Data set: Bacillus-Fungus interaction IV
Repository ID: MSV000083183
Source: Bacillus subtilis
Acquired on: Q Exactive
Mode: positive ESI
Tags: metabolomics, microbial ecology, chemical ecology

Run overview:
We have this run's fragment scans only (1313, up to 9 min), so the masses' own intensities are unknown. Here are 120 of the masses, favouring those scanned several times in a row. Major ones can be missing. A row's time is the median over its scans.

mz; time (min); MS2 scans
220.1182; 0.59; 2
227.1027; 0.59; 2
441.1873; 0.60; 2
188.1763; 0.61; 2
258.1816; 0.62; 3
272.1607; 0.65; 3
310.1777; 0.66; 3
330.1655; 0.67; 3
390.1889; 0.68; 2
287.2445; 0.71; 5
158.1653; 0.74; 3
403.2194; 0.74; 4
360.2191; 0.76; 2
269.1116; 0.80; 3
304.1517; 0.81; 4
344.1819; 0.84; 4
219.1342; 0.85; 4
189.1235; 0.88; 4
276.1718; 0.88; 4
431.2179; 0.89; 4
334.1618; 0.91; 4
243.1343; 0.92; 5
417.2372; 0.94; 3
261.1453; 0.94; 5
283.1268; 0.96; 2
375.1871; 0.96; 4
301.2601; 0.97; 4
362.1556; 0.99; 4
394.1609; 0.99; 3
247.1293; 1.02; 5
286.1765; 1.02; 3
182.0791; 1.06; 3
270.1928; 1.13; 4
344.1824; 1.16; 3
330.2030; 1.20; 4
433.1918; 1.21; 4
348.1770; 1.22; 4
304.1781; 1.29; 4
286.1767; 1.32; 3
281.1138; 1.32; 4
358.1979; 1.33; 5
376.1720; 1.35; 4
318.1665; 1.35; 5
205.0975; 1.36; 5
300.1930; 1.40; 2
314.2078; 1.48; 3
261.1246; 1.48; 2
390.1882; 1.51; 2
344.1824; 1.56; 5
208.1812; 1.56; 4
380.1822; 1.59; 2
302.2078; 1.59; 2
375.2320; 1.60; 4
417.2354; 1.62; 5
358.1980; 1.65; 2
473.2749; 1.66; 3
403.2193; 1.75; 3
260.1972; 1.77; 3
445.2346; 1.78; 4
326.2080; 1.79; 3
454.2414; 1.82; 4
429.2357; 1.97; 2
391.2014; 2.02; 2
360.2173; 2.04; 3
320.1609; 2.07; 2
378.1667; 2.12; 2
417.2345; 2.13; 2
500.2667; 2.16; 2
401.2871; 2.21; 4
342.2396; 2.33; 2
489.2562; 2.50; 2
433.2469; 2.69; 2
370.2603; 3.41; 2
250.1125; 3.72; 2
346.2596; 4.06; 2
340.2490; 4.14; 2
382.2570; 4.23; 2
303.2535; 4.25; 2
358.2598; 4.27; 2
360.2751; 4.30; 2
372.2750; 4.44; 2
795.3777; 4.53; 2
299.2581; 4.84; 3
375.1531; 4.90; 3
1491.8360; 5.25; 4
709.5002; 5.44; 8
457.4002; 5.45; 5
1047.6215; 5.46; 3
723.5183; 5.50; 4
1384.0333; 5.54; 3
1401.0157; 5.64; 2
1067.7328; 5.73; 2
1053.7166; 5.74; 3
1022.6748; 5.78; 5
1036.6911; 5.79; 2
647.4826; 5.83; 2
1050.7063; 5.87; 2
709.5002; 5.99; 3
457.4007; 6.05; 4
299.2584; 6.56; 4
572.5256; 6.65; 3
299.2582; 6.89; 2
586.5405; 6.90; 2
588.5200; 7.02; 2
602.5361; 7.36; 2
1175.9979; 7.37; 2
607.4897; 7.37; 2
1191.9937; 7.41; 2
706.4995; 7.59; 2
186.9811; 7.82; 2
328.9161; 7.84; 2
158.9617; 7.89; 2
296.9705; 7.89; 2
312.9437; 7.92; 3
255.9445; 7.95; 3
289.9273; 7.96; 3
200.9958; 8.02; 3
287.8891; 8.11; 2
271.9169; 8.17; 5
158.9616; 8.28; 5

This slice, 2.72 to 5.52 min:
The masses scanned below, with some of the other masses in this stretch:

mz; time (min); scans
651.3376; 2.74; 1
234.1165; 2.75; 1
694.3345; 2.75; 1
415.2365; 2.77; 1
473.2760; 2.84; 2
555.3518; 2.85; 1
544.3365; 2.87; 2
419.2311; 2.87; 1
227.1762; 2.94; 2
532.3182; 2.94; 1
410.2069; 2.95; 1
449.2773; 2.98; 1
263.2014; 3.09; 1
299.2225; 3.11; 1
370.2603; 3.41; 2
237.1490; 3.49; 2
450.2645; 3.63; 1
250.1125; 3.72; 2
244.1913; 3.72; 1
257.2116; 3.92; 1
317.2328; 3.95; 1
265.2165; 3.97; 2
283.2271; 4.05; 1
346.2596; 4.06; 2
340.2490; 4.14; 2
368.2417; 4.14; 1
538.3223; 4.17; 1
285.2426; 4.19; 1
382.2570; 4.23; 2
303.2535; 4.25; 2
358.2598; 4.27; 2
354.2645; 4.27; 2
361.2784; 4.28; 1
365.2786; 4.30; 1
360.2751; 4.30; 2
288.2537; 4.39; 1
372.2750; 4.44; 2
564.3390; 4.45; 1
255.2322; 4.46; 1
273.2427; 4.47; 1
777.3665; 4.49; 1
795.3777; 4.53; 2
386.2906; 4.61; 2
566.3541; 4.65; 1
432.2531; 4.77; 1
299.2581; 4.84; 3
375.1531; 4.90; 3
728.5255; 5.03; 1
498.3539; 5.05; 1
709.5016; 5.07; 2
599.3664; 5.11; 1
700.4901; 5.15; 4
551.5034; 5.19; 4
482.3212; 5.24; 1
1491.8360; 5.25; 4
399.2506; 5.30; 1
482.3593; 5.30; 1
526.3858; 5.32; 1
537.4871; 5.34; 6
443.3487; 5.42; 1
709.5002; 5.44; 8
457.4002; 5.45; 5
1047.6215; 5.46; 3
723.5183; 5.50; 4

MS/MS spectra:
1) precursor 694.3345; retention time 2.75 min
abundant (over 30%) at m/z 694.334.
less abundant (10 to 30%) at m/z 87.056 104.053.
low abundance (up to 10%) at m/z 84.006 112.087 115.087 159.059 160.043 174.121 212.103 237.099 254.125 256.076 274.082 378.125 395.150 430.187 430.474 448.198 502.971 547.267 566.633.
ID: C30H48N9O8S+; most likely C30H47N9O8S as [M+H]+. No structure assigned. Confidence 0.88. Class: Carboxylic acids and derivatives.
Peaks: m/z 87.056 C3H7N2O+; m/z 104.053 C4H10NS+; m/z 112.087 C5H10N3+; m/z 115.087 C5H11N2O+; m/z 159.059 C6H11N2OS+; m/z 160.043 C6H10NO2S+; m/z 237.099 C10H13N4O3+; m/z 694.334 C30H48N9O8S+ precursor
Chance of each structure for C30H47N9O8S [M+H]+: CSCCC(NC=O)C(=O)NC(CC(N)=O)C(=O)NC(CCCNC(=N)N)C(=O)NC(C(=O)NC(Cc1ccccc1)C(=O)O)C(C)C (in silico), p=20%; none of these, p=80%

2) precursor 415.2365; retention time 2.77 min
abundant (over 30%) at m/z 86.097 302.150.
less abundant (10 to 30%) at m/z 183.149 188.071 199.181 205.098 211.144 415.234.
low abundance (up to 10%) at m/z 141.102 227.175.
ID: [M+H]+ of C22H30N4O4; a weak lead is CC(C)CC(N)C(=O)N1CCCC1C(=O)NC(Cc1c[nH]c2ccccc12)C(=O)O or something close to it. Confidence 0.52. Class: Carboxylic acids and derivatives.
Peaks: m/z 86.097 C5H12N+; m/z 141.102 C7H13N2O+; m/z 183.149 C10H19N2O+; m/z 188.071 C11H10NO2+; m/z 199.181 C11H23N2O+; m/z 205.098 C11H13N2O2+; m/z 211.144 C11H19N2O2+; m/z 227.175 C12H23N2O2+; m/z 302.150 C16H20N3O3+; m/z 415.234 C22H31N4O4+ precursor
Chance of each structure for C22H30N4O4 [M+H]+: CC(C)CC(N)C(=O)N1CCCC1C(=O)NC(Cc1c[nH]c2ccccc12)C(=O)O, p=25%; CCC(C)C(N)C(=O)N1CCCC1C(=O)NC(Cc1c[nH]c2ccccc12)C(=O)O, p=18%; none of these, p=57%

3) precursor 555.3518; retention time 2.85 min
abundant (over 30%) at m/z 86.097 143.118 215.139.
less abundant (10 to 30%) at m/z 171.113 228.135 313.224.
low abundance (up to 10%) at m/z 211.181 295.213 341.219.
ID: Ion formula probably C26H47N6O7+. Confidence 0.66.
Peaks: m/z 86.097 C5H12N+; m/z 143.118 C7H15N2O+; m/z 171.113 C8H15N2O2+; m/z 211.181 C12H23N2O+; m/z 215.139 C10H19N2O3+; m/z 228.135 C10H18N3O3+; m/z 313.224 C15H29N4O3+; m/z 341.219 C16H29N4O4+

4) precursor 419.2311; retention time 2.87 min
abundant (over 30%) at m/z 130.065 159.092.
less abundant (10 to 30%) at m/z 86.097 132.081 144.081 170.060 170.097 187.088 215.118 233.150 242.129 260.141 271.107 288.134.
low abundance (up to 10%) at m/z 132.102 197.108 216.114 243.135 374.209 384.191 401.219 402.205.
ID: [M+H]+ of C21H30N4O5; a weak lead is CC(C)CC(NC(=O)C(NC(=O)C(N)Cc1c[nH]c2ccccc12)C(C)O)C(=O)O or something close to it. Confidence 0.52.
Peaks: m/z 86.097 C5H12N+; m/z 130.065 C9H8N+; m/z 132.081 C9H10N+; m/z 132.102 C6H14NO2+; m/z 144.081 C10H10N+; m/z 159.092 C10H11N2+; m/z 170.060 C11H8NO+; m/z 170.097 C12H12N+; m/z 187.088 C11H11N2O+; m/z 197.108 C13H13N2+; m/z 215.118 C13H15N2O+; m/z 216.114 C12H14N3O+; m/z 233.150 C10H21N2O4+; m/z 242.129 C14H16N3O+; m/z 243.135 C11H19N2O4+; m/z 288.134 C15H18N3O3+; m/z 384.191 C21H26N3O4+; m/z 401.219 C21H29N4O4+
Chance of each structure for C21H30N4O5 [M+H]+: CC(C)CC(NC(=O)C(NC(=O)C(N)Cc1c[nH]c2ccccc12)C(C)O)C(=O)O, p=36%; CCC(C)C(NC(=O)C(NC(=O)C(N)Cc1c[nH]c2ccccc12)C(C)O)C(=O)O, p=7%; none of these, p=57%

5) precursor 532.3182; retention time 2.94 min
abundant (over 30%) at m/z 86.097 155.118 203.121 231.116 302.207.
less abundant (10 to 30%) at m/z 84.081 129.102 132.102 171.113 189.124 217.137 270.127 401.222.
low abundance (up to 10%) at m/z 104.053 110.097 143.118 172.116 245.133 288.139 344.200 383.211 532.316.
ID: Fragments with one fitting formula: 171.113 C8H15N2O2+, 155.118 C8H15N2O+, 143.118 C7H15N2O+, 132.102 C6H14NO2+, 129.102 C6H13N2O+, 110.097 C7H12N+, 86.097 C5H12N+, 84.081 C5H10N+. Commonly read as 86.097 (leucine or isoleucine immonium), though other structures fit. No confident formula. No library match.

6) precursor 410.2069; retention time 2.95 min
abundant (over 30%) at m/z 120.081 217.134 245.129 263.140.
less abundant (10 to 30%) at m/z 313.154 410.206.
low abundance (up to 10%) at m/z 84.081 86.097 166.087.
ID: [M+H]+ of C23H27N3O4; a weak lead is Pro-Phe-Phe, O=C(O)C(Cc1ccccc1)NC(=O)C(Cc1ccccc1)NC(=O)C1CCCN1 or something close to it. Confidence 0.68. Class: Carboxylic acids and derivatives.
Peaks: m/z 84.081 C5H10N+; m/z 86.097 C5H12N+; m/z 120.081 C8H10N+; m/z 166.087 C9H12NO2+; m/z 217.134 C13H17N2O+; m/z 245.129 C14H17N2O2+; m/z 263.140 C14H19N2O3+; m/z 313.154 C18H21N2O3+; m/z 410.206 C23H28N3O4+ precursor

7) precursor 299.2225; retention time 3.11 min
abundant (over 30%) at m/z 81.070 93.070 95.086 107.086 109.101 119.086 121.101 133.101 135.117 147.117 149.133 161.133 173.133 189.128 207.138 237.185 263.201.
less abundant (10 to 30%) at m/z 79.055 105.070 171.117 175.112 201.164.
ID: Neutral losses: 2 H2O to 263.201. Fragments with one fitting formula: 149.133 C11H17+, 135.117 C10H15+, 121.101 C9H13+, 109.101 C8H13+, 107.086 C8H11+, 95.086 C7H11+, 93.070 C7H9+, 81.070 C6H9+, 79.055 C6H7+. No confident formula. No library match.

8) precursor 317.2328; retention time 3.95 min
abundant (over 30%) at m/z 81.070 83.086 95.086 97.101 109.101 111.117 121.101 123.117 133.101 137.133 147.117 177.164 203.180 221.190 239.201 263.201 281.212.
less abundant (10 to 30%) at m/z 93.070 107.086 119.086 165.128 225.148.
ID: Neutral losses: 2 H2O to 281.212, 3 H2O to 263.201. Fragments with one fitting formula: 137.133 C10H17+, 123.117 C9H15+, 111.117 C8H15+, 109.101 C8H13+, 107.086 C8H11+, 97.101 C7H13+, 95.086 C7H11+, 93.070 C7H9+, 83.086 C6H11+, 81.070 C6H9+. No confident formula. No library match.

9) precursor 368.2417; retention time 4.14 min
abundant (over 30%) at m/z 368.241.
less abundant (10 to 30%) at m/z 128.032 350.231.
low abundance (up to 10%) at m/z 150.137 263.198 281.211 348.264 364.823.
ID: C18H35NNaO5+; most likely C18H35NO5 as [M+Na]+. No structure assigned. Confidence 0.97.
Peaks: m/z 128.032 C3H7NNaO3+; m/z 263.198 C15H28NaO2+; m/z 281.211 C17H29O3+; m/z 350.231 C18H33NNaO4+; m/z 368.241 C18H35NNaO5+ precursor

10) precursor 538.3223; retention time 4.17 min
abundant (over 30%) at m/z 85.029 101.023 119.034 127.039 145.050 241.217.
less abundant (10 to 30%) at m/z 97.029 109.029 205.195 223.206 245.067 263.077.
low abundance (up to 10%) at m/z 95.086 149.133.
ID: C25H48NO11+; most likely C25H44O11 as [M+NH4]+. No structure assigned. Confidence 0.99.
Peaks: m/z 85.029 C4H5O2+; m/z 95.086 C7H11+; m/z 97.029 C5H5O2+; m/z 101.023 C4H5O3+; m/z 109.029 C6H5O2+; m/z 119.034 C4H7O4+; m/z 127.039 C6H7O3+; m/z 145.050 C6H9O4+; m/z 149.133 C11H17+; m/z 205.195 C15H25+; m/z 223.206 C15H27O+; m/z 241.217 C15H29O2+; m/z 245.067 C10H13O7+; m/z 263.077 C10H15O8+

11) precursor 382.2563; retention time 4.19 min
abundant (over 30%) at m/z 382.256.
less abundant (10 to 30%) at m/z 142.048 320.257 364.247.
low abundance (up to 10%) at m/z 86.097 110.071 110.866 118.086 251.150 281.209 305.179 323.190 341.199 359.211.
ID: C19H37NNaO5+; most likely C19H37NO5 as [M+Na]+. No structure assigned. Confidence 0.98. Class: Carboxylic acids and derivatives.
Peaks: m/z 86.097 C5H12N+; m/z 118.086 C5H12NO2+; m/z 142.048 C4H9NNaO3+; m/z 281.209 C15H30NaO3+; m/z 320.257 C18H35NNaO2+; m/z 364.247 C19H35NNaO4+; m/z 382.256 C19H37NNaO5+ precursor
Chance of each structure for C19H37NO5 [M+Na]+: CCCCCCCCCCCCC(O)CC(=O)NC(C(=O)O)C(C)O (in silico), p=15%; none of these, p=85%

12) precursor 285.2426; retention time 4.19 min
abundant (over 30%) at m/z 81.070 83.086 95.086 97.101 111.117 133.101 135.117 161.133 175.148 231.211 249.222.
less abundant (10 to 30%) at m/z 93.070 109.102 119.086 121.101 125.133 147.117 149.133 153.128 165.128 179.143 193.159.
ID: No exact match. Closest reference: 12-Hydroxy lauric acid, O=C(O)CCCCCCCCCCCO ([M+H]+ 217.1798), shifted by +68.0626 (+C5H8). Formula C17H32O3, [M+H]+. The scaffold is a hypothesis.
Peaks: m/z 81.070 C6H9+; m/z 83.086 C6H11+; m/z 93.070 C7H9+; m/z 95.086 C7H11+; m/z 97.101 C7H13+; m/z 109.102 C8H13+; m/z 111.117 C8H15+; m/z 121.101 C9H13+; m/z 125.133 C9H17+; m/z 135.117 C10H15+; m/z 147.117 C11H15+; m/z 149.133 C11H17+; m/z 153.128 C10H17O+; m/z 231.211 C17H27+; m/z 249.222 C17H29O+

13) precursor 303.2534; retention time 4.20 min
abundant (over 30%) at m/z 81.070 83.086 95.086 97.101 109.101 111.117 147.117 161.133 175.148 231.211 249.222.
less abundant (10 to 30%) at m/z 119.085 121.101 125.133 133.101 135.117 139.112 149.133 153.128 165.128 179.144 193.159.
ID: Neutral losses: 3 H2O to 249.222. Fragments with one fitting formula: 125.133 C9H17+, 111.117 C8H15+, 97.101 C7H13+, 95.086 C7H11+, 83.086 C6H11+, 81.070 C6H9+. No confident formula. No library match.

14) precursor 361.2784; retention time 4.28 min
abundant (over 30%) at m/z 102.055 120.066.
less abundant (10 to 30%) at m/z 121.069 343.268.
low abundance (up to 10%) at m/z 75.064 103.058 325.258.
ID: C19H38NO5+; most likely C19H37NO5 as [M+H]+. No structure assigned. Confidence 0.84. Class: Carboxylic acids and derivatives. What was isolated is the M+1 isotope of that ion.

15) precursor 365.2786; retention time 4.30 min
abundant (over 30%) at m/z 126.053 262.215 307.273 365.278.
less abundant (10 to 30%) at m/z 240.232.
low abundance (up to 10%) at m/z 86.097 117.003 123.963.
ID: Lauramidopropyl betaine, CCCCCCCCCCCC(=O)NCCC[N+](C)(C)CC(=O)[O-] or a close isomer (C19H38N2O3, [M+Na]+). Confidence 0.94. Class: Carboxylic acids and derivatives.
Peaks: m/z 86.097 C5H12N+; m/z 126.053 C4H9NNaO2+; m/z 240.232 C15H30NO+; m/z 262.215 C15H29NNaO+; m/z 307.273 C17H36N2NaO+; m/z 365.278 C19H38N2NaO3+ precursor

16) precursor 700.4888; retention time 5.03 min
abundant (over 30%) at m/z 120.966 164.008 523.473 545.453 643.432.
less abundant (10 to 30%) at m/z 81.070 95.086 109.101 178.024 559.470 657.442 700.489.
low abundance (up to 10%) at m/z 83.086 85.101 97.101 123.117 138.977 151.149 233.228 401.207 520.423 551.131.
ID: C36H72NNaO8P+; most likely C36H72NO8P as [M+Na]+. No structure assigned. Confidence 0.97. Class: Glycerophospholipids.
Peaks: m/z 81.070 C6H9+; m/z 83.086 C6H11+; m/z 85.101 C6H13+; m/z 95.086 C7H11+; m/z 97.101 C7H13+; m/z 109.101 C8H13+; m/z 123.117 C9H15+; m/z 151.149 C11H19+; m/z 164.008 C2H8NNaO4P+; m/z 178.024 C3H10NNaO4P+; m/z 401.207 C18H35NaO6P+; m/z 523.473 C33H63O4+; m/z 545.453 C33H62NaO4+; m/z 559.470 C34H64NaO4+; m/z 643.432 C33H65NaO8P+; m/z 700.489 C36H72NNaO8P+ precursor

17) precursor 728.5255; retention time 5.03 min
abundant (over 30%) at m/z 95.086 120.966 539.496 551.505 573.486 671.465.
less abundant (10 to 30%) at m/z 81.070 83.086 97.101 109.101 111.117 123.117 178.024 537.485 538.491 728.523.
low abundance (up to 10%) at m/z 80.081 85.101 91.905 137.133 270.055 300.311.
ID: Ion formula probably C37H77NO10P+. What was isolated is the M+2 isotope of that ion.

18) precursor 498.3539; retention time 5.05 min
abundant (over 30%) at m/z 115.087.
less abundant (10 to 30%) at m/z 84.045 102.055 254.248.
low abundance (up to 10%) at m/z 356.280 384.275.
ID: C26H48N3O6+; most likely C26H47N3O6 as [M+H]+. No structure assigned. Confidence 0.80.
Peaks: m/z 84.045 C4H6NO+; m/z 102.055 C4H8NO2+; m/z 115.087 C5H11N2O+; m/z 254.248 C16H32NO+; m/z 356.280 C20H38NO4+; m/z 384.275 C21H38NO5+

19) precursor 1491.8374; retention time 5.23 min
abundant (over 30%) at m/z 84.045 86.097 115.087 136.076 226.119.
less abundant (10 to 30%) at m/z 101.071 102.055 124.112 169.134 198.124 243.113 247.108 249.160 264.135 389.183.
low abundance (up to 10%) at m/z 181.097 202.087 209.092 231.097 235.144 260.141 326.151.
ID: C74H115N12O20+; most likely C74H114N12O20 as [M+H]+. No structure assigned. Confidence 0.95. Class: Peptidomimetics.
Peaks: m/z 84.045 C4H6NO+; m/z 86.097 C5H12N+; m/z 101.071 C4H9N2O+; m/z 102.055 C4H8NO2+; m/z 115.087 C5H11N2O+; m/z 124.112 C8H14N+; m/z 136.076 C8H10NO+; m/z 169.134 C9H17N2O+; m/z 181.097 C9H13N2O2+; m/z 198.124 C9H16N3O2+; m/z 202.087 C12H12NO2+; m/z 209.092 C10H13N2O3+; m/z 226.119 C10H16N3O3+; m/z 231.097 C9H15N2O5+; m/z 235.144 C13H19N2O2+; m/z 243.113 C14H15N2O2+; m/z 247.108 C13H15N2O3+; m/z 249.160 C14H21N2O2+; m/z 264.135 C13H18N3O3+; m/z 326.151 C18H20N3O3+

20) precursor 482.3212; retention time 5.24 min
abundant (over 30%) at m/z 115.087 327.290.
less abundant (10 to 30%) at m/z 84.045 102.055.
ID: Fragments with one fitting formula: 115.087 C5H11N2O+, 102.055 C4H8NO2+, 84.045 C4H6NO+. No confident formula. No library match.

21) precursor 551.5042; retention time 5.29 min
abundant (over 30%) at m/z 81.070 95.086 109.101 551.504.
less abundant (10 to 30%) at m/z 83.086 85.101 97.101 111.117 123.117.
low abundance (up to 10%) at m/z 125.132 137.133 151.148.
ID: Ion formula probably C35H67O4+. Confidence 0.70. Class: Glycerolipids.
Peaks: m/z 81.070 C6H9+; m/z 83.086 C6H11+; m/z 85.101 C6H13+; m/z 95.086 C7H11+; m/z 97.101 C7H13+; m/z 109.101 C8H13+; m/z 111.117 C8H15+; m/z 123.117 C9H15+; m/z 125.132 C9H17+; m/z 137.133 C10H17+; m/z 151.148 C11H19+; m/z 551.504 C35H67O4+ precursor

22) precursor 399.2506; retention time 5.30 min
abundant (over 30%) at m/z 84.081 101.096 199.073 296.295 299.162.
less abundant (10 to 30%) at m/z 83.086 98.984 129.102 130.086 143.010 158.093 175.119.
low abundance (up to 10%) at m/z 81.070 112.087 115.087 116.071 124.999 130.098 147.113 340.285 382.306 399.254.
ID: Fragments with one fitting formula: 158.093 C6H12N3O2+, 147.113 C6H15N2O2+, 130.098 C5H12N3O+, 130.086 C6H12NO2+, 116.071 C5H10NO2+, 115.087 C5H11N2O+, 112.087 C5H10N3+, 101.096 C6H13O+, 84.081 C5H10N+, 83.086 C6H11+, 81.070 C6H9+. Commonly read as 84.081 (lysine or pipecolate immonium), though other structures fit. No confident formula. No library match.

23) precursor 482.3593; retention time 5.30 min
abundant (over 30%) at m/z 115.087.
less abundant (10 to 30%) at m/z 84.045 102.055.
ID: C26H48N3O5+; most likely C26H47N3O5 as [M+H]+. No structure assigned. Confidence 0.81. Class: Carboxylic acids and derivatives.
Peaks: m/z 84.045 C4H6NO+; m/z 102.055 C4H8NO2+; m/z 115.087 C5H11N2O+
Chance of each structure for C26H47N3O5 [M+H]+: CCCCCCCCCCCCCCCC(=O)NC(CCC(=O)O)C(=O)NC1CCCNC1=O (in silico), p=13%; none of these, p=87%

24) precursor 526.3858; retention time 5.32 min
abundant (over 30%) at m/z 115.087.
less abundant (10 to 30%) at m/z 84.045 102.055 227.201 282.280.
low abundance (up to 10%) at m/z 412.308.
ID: Ranked ion formulas (unconfirmed): C28H52N3O6+ 0.64. If right, neutral C28H51N3O6, [M+H]+. Under C28H52N3O6+: fragments: 412.308 C23H42NO5+, 282.280 C18H36NO+, 227.201 C14H27O2+, 115.087 C5H11N2O+, 102.055 C4H8NO2+, 84.045 C4H6NO+. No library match.

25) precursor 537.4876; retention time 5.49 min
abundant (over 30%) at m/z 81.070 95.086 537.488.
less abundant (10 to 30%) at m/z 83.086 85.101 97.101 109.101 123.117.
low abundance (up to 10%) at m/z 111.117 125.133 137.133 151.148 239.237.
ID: Ranked ion formulas (unconfirmed): C34H65O4+ 0.90. Under C34H65O4+: fragments: 239.237 C16H31O+, 151.148 C11H19+, 137.133 C10H17+, 125.133 C9H17+, 123.117 C9H15+, 111.117 C8H15+, 109.101 C8H13+, 97.101 C7H13+, 95.086 C7H11+, 85.101 C6H13+, 83.086 C6H11+, 81.070 C6H9+. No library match.

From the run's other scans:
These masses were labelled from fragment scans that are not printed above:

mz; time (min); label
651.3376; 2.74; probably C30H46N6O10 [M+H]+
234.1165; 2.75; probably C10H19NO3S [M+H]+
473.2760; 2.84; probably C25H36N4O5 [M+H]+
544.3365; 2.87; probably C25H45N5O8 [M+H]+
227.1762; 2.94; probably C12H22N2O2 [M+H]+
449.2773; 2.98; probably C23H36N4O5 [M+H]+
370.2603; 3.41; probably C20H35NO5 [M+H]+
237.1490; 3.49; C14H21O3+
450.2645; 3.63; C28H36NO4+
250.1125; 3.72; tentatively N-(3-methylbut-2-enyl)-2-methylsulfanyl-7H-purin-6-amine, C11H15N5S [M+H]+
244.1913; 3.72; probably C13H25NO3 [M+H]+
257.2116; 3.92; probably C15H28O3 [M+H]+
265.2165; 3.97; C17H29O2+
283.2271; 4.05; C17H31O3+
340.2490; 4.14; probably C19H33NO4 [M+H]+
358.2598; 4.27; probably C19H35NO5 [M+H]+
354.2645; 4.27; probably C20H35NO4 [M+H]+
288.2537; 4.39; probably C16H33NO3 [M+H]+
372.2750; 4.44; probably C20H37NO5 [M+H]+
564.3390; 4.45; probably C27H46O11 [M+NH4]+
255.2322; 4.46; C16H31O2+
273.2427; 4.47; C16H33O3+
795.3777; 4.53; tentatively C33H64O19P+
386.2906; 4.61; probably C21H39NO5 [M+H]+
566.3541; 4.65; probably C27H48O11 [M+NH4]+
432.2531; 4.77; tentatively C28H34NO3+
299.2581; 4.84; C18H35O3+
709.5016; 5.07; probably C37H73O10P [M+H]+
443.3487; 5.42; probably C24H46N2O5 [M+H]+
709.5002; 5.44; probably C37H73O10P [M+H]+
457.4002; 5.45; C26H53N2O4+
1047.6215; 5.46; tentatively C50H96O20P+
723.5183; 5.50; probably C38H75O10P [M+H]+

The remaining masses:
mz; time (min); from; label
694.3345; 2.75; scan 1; probably C30H47N9O8S [M+H]+
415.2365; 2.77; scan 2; tentatively CC(C)CC(N)C(=O)N1CCCC1C(=O)NC(Cc1c[nH]c2ccccc12)C(=O)O or an isomer, C22H30N4O4 [M+H]+
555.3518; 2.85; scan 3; tentatively C26H47N6O7+
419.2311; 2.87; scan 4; tentatively CC(C)CC(NC(=O)C(NC(=O)C(N)Cc1c[nH]c2ccccc12)C(C)O)C(=O)O or an isomer, C21H30N4O5 [M+H]+
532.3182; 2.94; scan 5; unknown
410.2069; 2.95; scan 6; tentatively Pro-Phe-Phe or an isomer, C23H27N3O4 [M+H]+
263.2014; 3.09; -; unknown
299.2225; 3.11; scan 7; unknown
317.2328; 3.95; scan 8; unknown
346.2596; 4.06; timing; probably [M+H]+ of the molecule that gives 368.2417 (C18H35NO5)
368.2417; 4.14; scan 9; probably C18H35NO5 [M+Na]+
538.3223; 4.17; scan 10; probably C25H44O11 [M+NH4]+
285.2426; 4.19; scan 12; probably C17H32O3 [M+H]+
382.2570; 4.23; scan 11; probably C19H37NO5 [M+Na]+
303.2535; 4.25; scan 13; unknown
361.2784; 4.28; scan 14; perhaps an isotope peak of C19H38NO5+
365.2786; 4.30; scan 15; Lauramidopropyl betaine or an isomer, C19H38N2O3 [M+Na]+, usually a lab contaminant
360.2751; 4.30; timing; probably [M+H]+ of the molecule that gives 382.2570 (C19H37NO5)
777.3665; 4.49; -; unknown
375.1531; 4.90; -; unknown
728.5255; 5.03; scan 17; perhaps an isotope peak of C37H77NO10P+
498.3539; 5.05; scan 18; probably C26H47N3O6 [M+H]+
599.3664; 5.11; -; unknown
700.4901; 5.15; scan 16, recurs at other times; probably C36H72NO8P [M+Na]+ (perhaps background, or a peak's tail)
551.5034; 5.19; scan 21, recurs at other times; tentatively C35H67O4+ (perhaps background, or a peak's tail)
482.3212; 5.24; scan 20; unknown
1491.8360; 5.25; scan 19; probably C74H114N12O20 [M+H]+
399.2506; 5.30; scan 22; unknown
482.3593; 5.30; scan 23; probably C26H47N3O5 [M+H]+
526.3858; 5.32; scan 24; unknown
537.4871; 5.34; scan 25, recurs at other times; unknown (perhaps background, or a peak's tail)

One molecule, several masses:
- At 4.14 min, 2 masses probably come from one molecule, C18H35NO5: 368.2417 [M+Na]+ and 346.2596 [M+H]+.
- At 4.23 min, 2 masses probably come from one molecule, C19H37NO5: 382.2570 [M+Na]+ and 360.2751 [M+H]+.